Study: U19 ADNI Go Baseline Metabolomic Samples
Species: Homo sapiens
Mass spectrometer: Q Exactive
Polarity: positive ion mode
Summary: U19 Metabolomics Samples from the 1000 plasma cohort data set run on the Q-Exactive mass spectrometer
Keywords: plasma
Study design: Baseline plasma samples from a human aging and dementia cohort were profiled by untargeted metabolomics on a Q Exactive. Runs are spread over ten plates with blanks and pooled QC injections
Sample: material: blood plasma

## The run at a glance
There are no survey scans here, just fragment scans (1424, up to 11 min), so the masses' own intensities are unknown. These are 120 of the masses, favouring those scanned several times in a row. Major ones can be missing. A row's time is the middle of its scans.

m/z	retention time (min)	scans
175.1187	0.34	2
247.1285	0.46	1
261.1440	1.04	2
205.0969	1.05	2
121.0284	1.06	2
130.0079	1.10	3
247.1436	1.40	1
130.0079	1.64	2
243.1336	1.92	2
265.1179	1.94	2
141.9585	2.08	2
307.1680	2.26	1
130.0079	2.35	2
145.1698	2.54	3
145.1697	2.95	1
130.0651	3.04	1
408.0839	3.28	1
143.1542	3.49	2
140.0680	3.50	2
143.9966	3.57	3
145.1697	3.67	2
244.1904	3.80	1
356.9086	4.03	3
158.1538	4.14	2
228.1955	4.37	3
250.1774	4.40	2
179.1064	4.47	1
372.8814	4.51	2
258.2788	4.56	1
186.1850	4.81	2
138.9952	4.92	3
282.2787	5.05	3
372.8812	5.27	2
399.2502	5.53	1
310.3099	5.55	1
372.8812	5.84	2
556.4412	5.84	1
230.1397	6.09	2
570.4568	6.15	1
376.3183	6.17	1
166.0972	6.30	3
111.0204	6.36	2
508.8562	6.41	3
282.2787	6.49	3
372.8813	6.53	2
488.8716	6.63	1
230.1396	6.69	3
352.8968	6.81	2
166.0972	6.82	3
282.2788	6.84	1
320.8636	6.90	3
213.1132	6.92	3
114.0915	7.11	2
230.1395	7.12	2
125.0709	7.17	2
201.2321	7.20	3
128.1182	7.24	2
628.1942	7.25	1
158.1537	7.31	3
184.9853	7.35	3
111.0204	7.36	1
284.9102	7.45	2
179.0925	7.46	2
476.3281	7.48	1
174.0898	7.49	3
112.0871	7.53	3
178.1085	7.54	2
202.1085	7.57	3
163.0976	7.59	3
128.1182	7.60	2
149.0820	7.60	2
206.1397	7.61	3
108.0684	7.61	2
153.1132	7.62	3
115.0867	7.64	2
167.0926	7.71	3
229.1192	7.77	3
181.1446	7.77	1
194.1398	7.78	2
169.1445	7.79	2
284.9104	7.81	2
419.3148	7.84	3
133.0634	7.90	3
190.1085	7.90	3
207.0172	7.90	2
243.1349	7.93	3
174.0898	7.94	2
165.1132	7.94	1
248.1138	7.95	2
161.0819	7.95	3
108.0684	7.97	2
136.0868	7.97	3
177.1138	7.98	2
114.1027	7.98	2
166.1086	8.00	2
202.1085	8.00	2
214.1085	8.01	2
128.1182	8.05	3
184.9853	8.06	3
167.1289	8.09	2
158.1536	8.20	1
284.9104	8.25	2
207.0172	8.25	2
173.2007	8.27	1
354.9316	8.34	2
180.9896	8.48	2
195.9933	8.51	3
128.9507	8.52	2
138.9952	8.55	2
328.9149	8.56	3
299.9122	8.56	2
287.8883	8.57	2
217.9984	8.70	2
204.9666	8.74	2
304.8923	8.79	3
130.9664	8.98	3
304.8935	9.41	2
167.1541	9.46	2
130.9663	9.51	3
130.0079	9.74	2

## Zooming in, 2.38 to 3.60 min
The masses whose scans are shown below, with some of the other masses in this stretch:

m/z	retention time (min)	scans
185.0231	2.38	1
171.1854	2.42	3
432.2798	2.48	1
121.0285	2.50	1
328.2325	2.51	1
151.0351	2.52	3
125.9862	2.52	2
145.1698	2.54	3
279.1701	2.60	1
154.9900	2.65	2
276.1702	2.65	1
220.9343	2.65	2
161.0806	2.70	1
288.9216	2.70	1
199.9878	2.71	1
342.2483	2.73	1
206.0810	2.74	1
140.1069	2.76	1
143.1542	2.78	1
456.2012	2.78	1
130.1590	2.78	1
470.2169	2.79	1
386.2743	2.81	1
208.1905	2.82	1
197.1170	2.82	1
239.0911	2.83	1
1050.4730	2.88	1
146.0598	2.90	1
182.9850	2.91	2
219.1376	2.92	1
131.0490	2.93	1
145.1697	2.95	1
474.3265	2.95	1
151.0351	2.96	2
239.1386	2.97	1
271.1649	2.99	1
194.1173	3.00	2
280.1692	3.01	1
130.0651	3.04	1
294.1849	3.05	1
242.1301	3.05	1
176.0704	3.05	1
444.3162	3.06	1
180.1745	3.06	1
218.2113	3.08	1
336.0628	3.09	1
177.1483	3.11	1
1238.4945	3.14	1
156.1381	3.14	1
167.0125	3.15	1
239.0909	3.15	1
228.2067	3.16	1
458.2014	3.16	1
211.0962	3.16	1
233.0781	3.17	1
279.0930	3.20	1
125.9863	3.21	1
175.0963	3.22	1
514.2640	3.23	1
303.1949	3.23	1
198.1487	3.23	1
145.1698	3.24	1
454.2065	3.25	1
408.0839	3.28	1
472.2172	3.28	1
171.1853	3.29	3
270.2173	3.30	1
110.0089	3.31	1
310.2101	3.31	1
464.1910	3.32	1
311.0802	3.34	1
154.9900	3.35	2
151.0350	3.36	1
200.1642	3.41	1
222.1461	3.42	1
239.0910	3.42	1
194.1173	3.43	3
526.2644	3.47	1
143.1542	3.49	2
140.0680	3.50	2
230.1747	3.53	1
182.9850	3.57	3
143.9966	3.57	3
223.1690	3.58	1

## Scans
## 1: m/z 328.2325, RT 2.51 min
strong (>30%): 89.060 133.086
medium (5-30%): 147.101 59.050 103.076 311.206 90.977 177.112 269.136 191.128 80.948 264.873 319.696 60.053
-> [M+NH4]+ of C14H30O7; best candidate, uncertain: COCCOCCOCCOCCOCCOCCOC.
Annotated peaks: 59.050 C3H7O+ | 89.060 C4H9O2+ | 103.076 C5H11O2+ | 133.086 C6H13O3+ | 147.101 C7H15O3+ | 177.112 C8H17O4+ | 311.206 C14H31O7+ (loss of NH3)
Chance of each structure for C14H30O7 [M+NH4]+: 0.58 COCCOCCOCCOCCOCCOCCOC | 0.42 something else

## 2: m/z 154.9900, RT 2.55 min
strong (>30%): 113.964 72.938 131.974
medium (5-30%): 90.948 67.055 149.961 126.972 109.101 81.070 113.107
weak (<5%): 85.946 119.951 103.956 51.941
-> Reads as inorganic or metal-containing ion.

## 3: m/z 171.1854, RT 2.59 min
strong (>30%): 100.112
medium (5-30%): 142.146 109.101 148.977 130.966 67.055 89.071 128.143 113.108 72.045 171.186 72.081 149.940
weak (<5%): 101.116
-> C10H23N2+; most likely C10H22N2 as [M+H]+. No structure assigned.
Annotated peaks: 67.055 C5H7+ | 72.081 C4H10N+ (loss of C6H13N) | 100.112 C6H14N+ (loss of C4H9N) | 113.108 C6H13N2+ (loss of C4H10) | 128.143 C8H18N+ (loss of C2H5N) | 171.186 C10H23N2+ (precursor)

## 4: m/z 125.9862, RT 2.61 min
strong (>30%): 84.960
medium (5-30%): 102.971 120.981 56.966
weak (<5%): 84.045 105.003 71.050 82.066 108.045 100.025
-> Probably not a sample metabolite as such: calcium adduct ion, CaC3H4NO2+.

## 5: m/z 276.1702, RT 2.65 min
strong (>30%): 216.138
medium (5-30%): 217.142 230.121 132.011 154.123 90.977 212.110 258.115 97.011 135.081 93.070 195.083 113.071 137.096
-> Best ion formula, uncertain: C15H22N3O2+.

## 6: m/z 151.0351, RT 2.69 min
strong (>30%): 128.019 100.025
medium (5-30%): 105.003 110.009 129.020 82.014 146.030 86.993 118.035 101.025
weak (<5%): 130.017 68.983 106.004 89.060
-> Probably not a sample metabolite as such: magnesium adduct ion, MgC5H7N2O2+.

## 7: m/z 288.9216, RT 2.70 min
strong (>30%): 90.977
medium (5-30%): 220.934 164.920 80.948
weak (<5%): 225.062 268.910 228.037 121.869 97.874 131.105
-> Reads as inorganic or metal-containing ion.

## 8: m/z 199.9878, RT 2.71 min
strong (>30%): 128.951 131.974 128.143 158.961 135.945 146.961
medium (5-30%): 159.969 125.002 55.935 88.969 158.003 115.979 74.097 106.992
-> Reads as inorganic or metal-containing ion.

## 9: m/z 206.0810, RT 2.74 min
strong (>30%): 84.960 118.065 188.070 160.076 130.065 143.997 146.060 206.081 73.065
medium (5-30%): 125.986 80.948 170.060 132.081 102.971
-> [M+H]+ of C11H11NO3, probably Indolelactic acid, O=C(O)C(O)Cc1c[nH]c2ccccc12. Class: Indoles and derivatives.
Annotated peaks: 118.065 C8H8N+ (*c1c[nH]c2ccccc12) | 130.065 C9H8N+ indolylmethyl (quinolinium) | 132.081 C9H10N+ (*Cc1c[nH]c2ccccc12) | 146.060 C9H8NO+ (loss of C2H4O2) | 160.076 C10H10NO+ (loss of CH2O2) | 170.060 C11H8NO+ (loss of 2 H2O) | 188.070 C11H10NO2+ (loss of H2O) | 206.081 C11H12NO3+ (precursor)
Chance of each structure for C11H11NO3 [M+H]+: 0.84 Indolelactic acid, O=C(O)C(O)Cc1c[nH]c2ccccc12 | 0.05 2-hydroxy-3-(1H-indol-5-yl)propanoic acid, O=C(O)C(O)Cc1ccc2[nH]ccc2c1 | 0.11 something else

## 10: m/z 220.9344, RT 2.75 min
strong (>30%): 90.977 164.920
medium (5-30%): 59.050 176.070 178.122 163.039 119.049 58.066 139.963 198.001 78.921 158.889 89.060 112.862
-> Reads as inorganic or metal-containing ion.

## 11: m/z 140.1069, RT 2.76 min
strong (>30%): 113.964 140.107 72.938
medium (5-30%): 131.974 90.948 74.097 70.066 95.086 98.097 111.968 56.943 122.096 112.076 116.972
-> Best ion formula, uncertain: C8H14NO+. Another ion of the same compound would help confirm this. Much of the strong signal is not assigned to this ion.

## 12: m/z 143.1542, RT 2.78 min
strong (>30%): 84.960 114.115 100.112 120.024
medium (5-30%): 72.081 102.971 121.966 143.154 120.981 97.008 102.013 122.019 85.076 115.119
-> C8H19N2+; most likely C8H18N2 as [M+H]+. No structure assigned. Much of the strong signal is not assigned to this ion.

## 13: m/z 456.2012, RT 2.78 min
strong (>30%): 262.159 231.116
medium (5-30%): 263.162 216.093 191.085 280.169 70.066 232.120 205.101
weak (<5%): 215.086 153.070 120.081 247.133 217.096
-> Tentatively CNCCC=C1c2ccccc2CC(OC2OC(C(=O)O)C(O)C(O)C2O)c2ccccc21 or a related isomer (C25H29NO7, [M+H]+).
Annotated peaks: 70.066 C4H8N+ | 191.085 C15H11+ | 205.101 C16H13+ | 215.086 C17H11+ | 216.093 C17H12+• | 231.116 C18H15+ | 262.159 C19H20N+ | 280.169 C19H22NO+

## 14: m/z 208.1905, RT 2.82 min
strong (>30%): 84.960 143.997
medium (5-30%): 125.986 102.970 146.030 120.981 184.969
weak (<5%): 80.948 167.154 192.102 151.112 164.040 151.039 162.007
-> Best ion formula, uncertain: C10H26NO3+. Another ion of the same compound would help confirm this. Much of the strong signal is not assigned to this ion.

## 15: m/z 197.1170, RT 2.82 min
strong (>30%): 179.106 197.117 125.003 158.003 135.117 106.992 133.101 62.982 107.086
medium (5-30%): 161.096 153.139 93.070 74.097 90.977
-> [M+H]+ of C11H16O3, probably Loliolide, CC1(C)CC(O)CC2(C)OC(=O)C=C12.

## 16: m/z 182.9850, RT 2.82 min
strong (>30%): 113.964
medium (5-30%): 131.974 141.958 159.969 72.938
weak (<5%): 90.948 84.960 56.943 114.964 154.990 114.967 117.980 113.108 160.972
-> Reads as inorganic or metal-containing ion.

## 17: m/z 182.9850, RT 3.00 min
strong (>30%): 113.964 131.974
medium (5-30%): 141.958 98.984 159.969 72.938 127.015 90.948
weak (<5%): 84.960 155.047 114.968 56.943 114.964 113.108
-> Reads as inorganic or metal-containing ion.

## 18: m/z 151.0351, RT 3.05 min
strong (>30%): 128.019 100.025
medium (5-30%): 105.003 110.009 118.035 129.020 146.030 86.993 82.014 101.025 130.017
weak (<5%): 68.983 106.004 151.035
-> Probably not a sample metabolite as such: magnesium adduct ion, MgC5H7N2O2+.

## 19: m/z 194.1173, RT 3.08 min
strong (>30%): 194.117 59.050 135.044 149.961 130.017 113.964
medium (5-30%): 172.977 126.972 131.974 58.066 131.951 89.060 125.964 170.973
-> C11H16NO2+; most likely C11H15NO2 as [M+H]+. No structure assigned. Much of the strong signal is not assigned to this ion.

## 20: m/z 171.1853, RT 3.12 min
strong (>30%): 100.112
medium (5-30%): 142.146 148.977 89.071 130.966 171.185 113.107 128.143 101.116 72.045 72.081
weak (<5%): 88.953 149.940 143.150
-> C10H23N2+; most likely C10H22N2 as [M+H]+. No structure assigned.
Annotated peaks: 72.081 C4H10N+ (loss of C6H13N) | 100.112 C6H14N+ (loss of C4H9N) | 113.107 C6H13N2+ (loss of C4H10) | 128.143 C8H18N+ (loss of C2H5N) | 171.185 C10H23N2+ (precursor)
Chance of each structure for C10H22N2 [M+H]+: 0.17 N,N,N',N'-tetraethylethene-1,2-diamine, CCN(C=CN(CC)CC)CC | 0.83 something else

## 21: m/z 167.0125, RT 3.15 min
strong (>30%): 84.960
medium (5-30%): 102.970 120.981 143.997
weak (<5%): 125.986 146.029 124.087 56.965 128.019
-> Reads as inorganic or metal-containing ion.

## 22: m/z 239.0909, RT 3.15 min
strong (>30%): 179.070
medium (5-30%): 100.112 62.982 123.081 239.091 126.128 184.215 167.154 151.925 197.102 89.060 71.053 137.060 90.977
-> Best ion formula, uncertain: C12H15O5+.
Annotated peaks: 89.060 C4H9O2+ | 123.081 C8H11O+ | 137.060 C8H9O2+ | 179.070 C10H11O3+ (loss of C2H4O2) | 239.091 C12H15O5+ (precursor)

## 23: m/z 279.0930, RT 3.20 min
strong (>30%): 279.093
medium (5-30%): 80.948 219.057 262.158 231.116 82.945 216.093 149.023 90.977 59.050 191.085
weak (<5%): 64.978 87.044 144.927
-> The ion is C18H16OP+. This scan alone may not settle the call.

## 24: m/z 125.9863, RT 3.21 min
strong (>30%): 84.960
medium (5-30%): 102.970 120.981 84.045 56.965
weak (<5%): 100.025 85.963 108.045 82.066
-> Probably not a sample metabolite as such: calcium adduct ion, CaC3H4NO2+.

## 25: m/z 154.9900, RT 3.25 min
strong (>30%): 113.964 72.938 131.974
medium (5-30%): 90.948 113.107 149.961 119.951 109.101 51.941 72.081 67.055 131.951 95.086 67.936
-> Reads as inorganic or metal-containing ion.

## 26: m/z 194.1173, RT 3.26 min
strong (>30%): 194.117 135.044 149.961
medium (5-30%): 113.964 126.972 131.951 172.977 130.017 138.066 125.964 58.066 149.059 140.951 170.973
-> The ion is C11H16NO2+. This scan alone may not settle the call. Much of the strong signal is not assigned to this ion.

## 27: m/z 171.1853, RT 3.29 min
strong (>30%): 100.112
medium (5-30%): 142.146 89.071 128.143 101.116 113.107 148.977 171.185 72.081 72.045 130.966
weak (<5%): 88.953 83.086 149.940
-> C10H23N2+; most likely C10H22N2 as [M+H]+. No structure assigned.
Annotated peaks: 72.081 C4H10N+ (loss of C6H13N) | 100.112 C6H14N+ (loss of C4H9N) | 113.107 C6H13N2+ (loss of C4H10) | 128.143 C8H18N+ (loss of C2H5N) | 171.185 C10H23N2+ (precursor)
Chance of each structure for C10H22N2 [M+H]+: 0.17 N,N,N',N'-tetraethylethene-1,2-diamine, CCN(C=CN(CC)CC)CC | 0.83 something else

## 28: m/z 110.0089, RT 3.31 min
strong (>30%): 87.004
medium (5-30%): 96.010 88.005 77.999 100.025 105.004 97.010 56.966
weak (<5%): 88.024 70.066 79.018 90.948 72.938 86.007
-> Probably not a sample metabolite as such: magnesium adduct ion, MgC3H4NO2+.

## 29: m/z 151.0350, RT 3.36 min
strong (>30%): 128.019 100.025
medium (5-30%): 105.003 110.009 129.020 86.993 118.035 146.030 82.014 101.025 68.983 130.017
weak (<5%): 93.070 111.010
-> Probably not a sample metabolite as such: magnesium adduct ion, MgC5H7N2O2+.

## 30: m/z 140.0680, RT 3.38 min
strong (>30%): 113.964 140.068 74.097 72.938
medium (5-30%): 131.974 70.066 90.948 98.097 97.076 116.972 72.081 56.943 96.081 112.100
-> No confident formula. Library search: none.

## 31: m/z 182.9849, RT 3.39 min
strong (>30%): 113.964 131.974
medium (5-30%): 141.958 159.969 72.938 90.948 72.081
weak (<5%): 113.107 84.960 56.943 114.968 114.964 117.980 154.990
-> Reads as inorganic or metal-containing ion.

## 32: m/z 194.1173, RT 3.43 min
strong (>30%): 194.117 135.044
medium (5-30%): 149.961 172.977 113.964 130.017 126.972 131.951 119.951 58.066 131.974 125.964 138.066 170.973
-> The ion is C11H16NO2+. This scan alone may not settle the call.

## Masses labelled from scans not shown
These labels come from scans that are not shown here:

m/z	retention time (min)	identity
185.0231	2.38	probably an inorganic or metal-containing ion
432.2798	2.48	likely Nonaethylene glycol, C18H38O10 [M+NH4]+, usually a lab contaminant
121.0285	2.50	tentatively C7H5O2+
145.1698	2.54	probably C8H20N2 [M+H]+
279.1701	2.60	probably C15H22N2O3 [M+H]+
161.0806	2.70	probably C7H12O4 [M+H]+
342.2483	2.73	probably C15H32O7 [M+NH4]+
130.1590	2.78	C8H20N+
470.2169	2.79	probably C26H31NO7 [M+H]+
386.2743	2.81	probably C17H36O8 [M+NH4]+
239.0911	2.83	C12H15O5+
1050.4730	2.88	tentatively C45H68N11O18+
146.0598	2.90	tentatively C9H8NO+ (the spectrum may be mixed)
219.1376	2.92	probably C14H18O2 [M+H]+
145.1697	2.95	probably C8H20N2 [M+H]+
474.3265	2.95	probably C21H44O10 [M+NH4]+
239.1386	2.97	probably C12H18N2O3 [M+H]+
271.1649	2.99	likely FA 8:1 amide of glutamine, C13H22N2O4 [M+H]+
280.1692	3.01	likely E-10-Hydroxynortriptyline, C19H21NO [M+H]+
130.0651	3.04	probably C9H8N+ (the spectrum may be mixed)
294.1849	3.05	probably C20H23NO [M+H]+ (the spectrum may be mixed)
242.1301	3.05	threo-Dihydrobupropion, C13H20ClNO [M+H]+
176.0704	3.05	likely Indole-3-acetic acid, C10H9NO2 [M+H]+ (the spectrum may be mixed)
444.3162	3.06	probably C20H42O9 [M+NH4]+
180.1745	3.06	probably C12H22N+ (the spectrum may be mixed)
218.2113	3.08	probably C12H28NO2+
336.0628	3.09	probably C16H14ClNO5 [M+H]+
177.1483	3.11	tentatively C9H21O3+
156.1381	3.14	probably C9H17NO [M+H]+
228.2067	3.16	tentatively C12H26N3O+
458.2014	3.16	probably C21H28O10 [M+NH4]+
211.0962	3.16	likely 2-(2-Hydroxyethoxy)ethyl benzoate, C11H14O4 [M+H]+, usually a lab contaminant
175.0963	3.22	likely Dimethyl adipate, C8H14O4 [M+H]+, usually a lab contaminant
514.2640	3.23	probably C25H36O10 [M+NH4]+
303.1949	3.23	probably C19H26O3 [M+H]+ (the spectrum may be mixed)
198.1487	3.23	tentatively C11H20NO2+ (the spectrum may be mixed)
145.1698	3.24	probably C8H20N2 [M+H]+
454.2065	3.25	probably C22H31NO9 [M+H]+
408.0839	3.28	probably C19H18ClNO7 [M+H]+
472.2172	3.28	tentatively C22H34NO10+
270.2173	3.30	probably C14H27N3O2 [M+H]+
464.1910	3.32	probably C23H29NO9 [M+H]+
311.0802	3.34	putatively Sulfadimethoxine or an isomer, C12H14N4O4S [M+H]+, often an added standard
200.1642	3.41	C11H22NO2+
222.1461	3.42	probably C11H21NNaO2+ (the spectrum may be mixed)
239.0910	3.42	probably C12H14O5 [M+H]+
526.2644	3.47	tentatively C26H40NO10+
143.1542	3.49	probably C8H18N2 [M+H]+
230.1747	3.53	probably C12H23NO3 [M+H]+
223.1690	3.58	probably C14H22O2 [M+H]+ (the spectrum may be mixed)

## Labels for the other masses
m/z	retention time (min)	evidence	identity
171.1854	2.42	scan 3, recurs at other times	probably C10H22N2 [M+H]+ (perhaps background, or a peak's tail)
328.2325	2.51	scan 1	tentatively COCCOCCOCCOCCOCCOCCOC, C14H30O7 [M+NH4]+, usually a lab contaminant
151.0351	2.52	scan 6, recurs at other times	probably a magnesium adduct ion (perhaps background, or a peak's tail)
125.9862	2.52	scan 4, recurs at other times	probably a calcium adduct ion (perhaps background, or a peak's tail)
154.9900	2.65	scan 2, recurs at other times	probably an inorganic or metal-containing ion (perhaps background, or a peak's tail)
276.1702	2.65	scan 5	tentatively C15H22N3O2+
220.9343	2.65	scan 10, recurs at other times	probably an inorganic or metal-containing ion (perhaps background, or a peak's tail)
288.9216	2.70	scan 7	probably an inorganic or metal-containing ion
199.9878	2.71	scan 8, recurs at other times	probably an inorganic or metal-containing ion (perhaps background, or a peak's tail)
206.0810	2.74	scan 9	likely Indolelactic acid, C11H11NO3 [M+H]+
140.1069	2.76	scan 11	tentatively C8H14NO+ (the spectrum may be mixed)
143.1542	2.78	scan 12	probably C8H18N2 [M+H]+ (the spectrum may be mixed)
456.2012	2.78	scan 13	tentatively CNCCC=C1c2ccccc2CC(OC2OC(C(=O)O)C(O)C(O)C2O)c2ccccc21 or an isomer, C25H29NO7 [M+H]+
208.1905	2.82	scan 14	tentatively C10H26NO3+ (the spectrum may be mixed)
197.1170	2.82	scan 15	likely Loliolide, C11H16O3 [M+H]+
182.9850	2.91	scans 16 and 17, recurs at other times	probably an inorganic or metal-containing ion (perhaps background, or a peak's tail)
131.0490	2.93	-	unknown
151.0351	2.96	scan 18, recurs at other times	probably a magnesium adduct ion (perhaps background, or a peak's tail)
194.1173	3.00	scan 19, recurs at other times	probably C11H15NO2 [M+H]+ (the spectrum may be mixed) (perhaps background, or a peak's tail)
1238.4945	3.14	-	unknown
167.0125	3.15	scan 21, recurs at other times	probably an inorganic or metal-containing ion (perhaps background, or a peak's tail)
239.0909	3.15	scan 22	tentatively C12H15O5+
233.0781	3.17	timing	probably [M+Na]+ of the molecule that gives 211.0962 (likely 2-(2-Hydroxyethoxy)ethyl benzoate), usually a lab contaminant
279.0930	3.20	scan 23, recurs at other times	probably C18H16OP+ (perhaps background, or a peak's tail)
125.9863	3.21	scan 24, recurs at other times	probably a calcium adduct ion (perhaps background, or a peak's tail)
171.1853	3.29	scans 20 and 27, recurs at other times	probably C10H22N2 [M+H]+ (perhaps background, or a peak's tail)
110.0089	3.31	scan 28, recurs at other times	probably a magnesium adduct ion (perhaps background, or a peak's tail)
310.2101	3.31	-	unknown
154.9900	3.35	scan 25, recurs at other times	probably an inorganic or metal-containing ion (perhaps background, or a peak's tail)
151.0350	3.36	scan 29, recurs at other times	probably a magnesium adduct ion (perhaps background, or a peak's tail)
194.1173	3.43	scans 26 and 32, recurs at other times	probably C11H16NO2+ (the spectrum may be mixed) (perhaps background, or a peak's tail)
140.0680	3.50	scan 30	unknown
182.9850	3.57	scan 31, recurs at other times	probably an inorganic or metal-containing ion (perhaps background, or a peak's tail)
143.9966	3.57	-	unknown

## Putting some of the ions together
- At 3.16 min, 2 masses probably come from one molecule, likely 2-(2-Hydroxyethoxy)ethyl benzoate (C11H14O4), usually a lab contaminant: 211.0962 [M+H]+ and 233.0781 [M+Na]+.